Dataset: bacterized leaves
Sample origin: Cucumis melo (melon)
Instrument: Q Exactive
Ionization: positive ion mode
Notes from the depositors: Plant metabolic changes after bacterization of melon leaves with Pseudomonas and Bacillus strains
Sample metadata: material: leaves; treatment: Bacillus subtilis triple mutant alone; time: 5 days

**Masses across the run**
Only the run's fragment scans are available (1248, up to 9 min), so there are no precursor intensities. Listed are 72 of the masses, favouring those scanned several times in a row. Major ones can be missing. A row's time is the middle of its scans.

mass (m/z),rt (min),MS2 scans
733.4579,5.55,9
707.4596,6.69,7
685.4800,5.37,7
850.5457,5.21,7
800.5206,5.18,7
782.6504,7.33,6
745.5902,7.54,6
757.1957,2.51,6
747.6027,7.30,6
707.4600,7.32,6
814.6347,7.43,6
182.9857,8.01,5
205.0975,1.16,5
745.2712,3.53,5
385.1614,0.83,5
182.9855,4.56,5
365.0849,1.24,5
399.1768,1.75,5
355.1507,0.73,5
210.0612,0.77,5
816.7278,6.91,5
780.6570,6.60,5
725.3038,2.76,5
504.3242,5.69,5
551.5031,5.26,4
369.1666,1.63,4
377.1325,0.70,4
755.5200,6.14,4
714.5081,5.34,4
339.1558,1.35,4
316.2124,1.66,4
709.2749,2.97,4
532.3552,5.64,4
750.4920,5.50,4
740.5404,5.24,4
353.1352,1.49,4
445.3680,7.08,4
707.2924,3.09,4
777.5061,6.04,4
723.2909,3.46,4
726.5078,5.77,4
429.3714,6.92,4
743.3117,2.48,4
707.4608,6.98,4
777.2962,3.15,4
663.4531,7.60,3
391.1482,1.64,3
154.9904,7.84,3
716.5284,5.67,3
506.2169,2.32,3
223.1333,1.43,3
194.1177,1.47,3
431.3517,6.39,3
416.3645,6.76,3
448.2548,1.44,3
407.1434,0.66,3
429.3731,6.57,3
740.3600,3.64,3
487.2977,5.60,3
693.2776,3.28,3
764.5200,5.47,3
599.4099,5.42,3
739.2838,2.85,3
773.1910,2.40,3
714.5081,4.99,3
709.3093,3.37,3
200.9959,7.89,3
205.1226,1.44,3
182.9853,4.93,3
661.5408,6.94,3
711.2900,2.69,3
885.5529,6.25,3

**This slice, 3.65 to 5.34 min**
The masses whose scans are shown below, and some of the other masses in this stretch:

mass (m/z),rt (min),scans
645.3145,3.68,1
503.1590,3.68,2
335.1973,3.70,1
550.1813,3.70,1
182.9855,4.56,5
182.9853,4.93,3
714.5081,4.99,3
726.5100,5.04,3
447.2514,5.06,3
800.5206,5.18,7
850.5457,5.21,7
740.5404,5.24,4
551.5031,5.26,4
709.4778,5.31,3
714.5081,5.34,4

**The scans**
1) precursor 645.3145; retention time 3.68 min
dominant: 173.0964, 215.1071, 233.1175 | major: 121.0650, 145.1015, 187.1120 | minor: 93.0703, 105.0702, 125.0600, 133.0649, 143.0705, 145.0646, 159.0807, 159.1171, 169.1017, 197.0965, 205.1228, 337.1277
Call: Low-mass fragments fit 169.1017 C13H13+, 159.1171 C12H15+, 145.1015 C11H13+, 143.0705 C7H11O3+, 125.0600 C7H9O2+, 121.0650 C8H9O+, 105.0702 C8H9+, 93.0703 C7H9+. Formula candidates: C31H49O14+, score 0.28.

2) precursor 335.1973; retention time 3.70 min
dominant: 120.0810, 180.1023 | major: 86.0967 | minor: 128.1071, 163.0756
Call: [M+H]+ of C18H26N2O4; a weak lead is COC(=O)C(Cc1ccccc1)NC(=O)C(CC(C)C)NC(C)=O or something close to it. Likely class: Carboxylic acids and derivatives.
Peak assignments:
- 180.1023: C10H14NO2+
- 163.0756: C10H11O2+
- 128.1071: C7H14NO+
- 120.0810: C8H10N+
- 86.0967: C5H12N+

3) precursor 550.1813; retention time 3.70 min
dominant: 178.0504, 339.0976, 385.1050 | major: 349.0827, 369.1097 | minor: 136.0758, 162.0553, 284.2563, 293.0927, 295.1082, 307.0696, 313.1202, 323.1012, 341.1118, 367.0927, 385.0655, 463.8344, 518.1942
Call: Tentative composition C28H28N3O9+. A better scan would help confirm this.
Peak assignments:
- 385.1050: C19H17N2O7+
- 385.0655: C18H13N2O8+
- 369.1097: C19H17N2O6+
- 367.0927: C19H15N2O6+
- 349.0827: C19H13N2O5+
- 339.0976: C18H15N2O5+
- 313.1202: C20H15N3O+•
- 307.0696: C14H13NO7+•
- 295.1082: C17H15N2O3+
- 293.0927: C17H13N2O3+
- 178.0504: C9H8NO3+
- 162.0553: C9H8NO2+
- 136.0758: C8H10NO+

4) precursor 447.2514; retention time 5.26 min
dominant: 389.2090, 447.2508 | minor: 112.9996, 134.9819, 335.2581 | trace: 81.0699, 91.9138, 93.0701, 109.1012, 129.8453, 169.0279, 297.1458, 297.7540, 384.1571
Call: Likely formula C22H39O7P ([M+H]+, ion C22H40O7P+). A better scan would help confirm this.
Peak assignments:
- 447.2508: C22H40O7P+ precursor
- 389.2090: C19H34O6P+
- 335.2581: C21H35O3+
- 297.1458: C12H26O6P+
- 112.9996: CH6O4P+
- 109.1012: C8H13+
- 93.0701: C7H9+
- 81.0699: C6H9+
Possible structures for C22H39O7P [M+H]+ (probability):
- CCC=CCC=CCC=CCCCCCCCC(=O)OCC(O)COP(=O)(O)OC (in silico) (0.08)
- CCC=CCC=CCC=CCCCCCCCC(=O)OC(CO)COP(=O)(O)OC (in silico) (0.03)
- other (0.89)

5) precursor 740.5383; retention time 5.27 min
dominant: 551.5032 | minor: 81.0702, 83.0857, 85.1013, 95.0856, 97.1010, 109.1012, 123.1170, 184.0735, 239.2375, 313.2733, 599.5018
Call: Low-mass fragments fit 123.1170 C9H15+, 109.1012 C8H13+, 97.1010 C7H13+, 95.0856 C7H11+, 85.1013 C6H13+, 83.0857 C6H11+, 81.0702 C6H9+. Formula candidates: C45H75NO5P+, score 0.13.

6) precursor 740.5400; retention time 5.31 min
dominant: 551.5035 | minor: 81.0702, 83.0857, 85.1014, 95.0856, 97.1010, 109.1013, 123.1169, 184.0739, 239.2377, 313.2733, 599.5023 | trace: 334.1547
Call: Low-mass fragments fit 123.1169 C9H15+, 109.1013 C8H13+, 97.1010 C7H13+, 95.0856 C7H11+, 85.1014 C6H13+, 83.0857 C6H11+, 81.0702 C6H9+.

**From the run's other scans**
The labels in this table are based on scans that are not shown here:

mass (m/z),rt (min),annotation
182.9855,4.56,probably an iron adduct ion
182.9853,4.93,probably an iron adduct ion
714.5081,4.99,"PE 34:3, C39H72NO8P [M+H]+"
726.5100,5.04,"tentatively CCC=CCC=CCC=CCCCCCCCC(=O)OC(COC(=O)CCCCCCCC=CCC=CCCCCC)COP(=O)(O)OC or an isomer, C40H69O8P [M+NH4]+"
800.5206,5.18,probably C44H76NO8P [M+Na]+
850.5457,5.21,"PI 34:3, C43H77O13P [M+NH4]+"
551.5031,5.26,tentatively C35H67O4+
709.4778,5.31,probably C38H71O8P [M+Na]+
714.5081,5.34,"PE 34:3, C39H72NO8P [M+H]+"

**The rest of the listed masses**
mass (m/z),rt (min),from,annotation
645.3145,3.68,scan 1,unknown
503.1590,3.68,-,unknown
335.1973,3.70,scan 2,"tentatively COC(=O)C(Cc1ccccc1)NC(=O)C(CC(C)C)NC(C)=O or an isomer, C18H26N2O4 [M+H]+"
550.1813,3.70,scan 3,tentatively C28H28N3O9+
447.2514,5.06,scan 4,probably C22H39O7P [M+H]+
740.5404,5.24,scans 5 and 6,unknown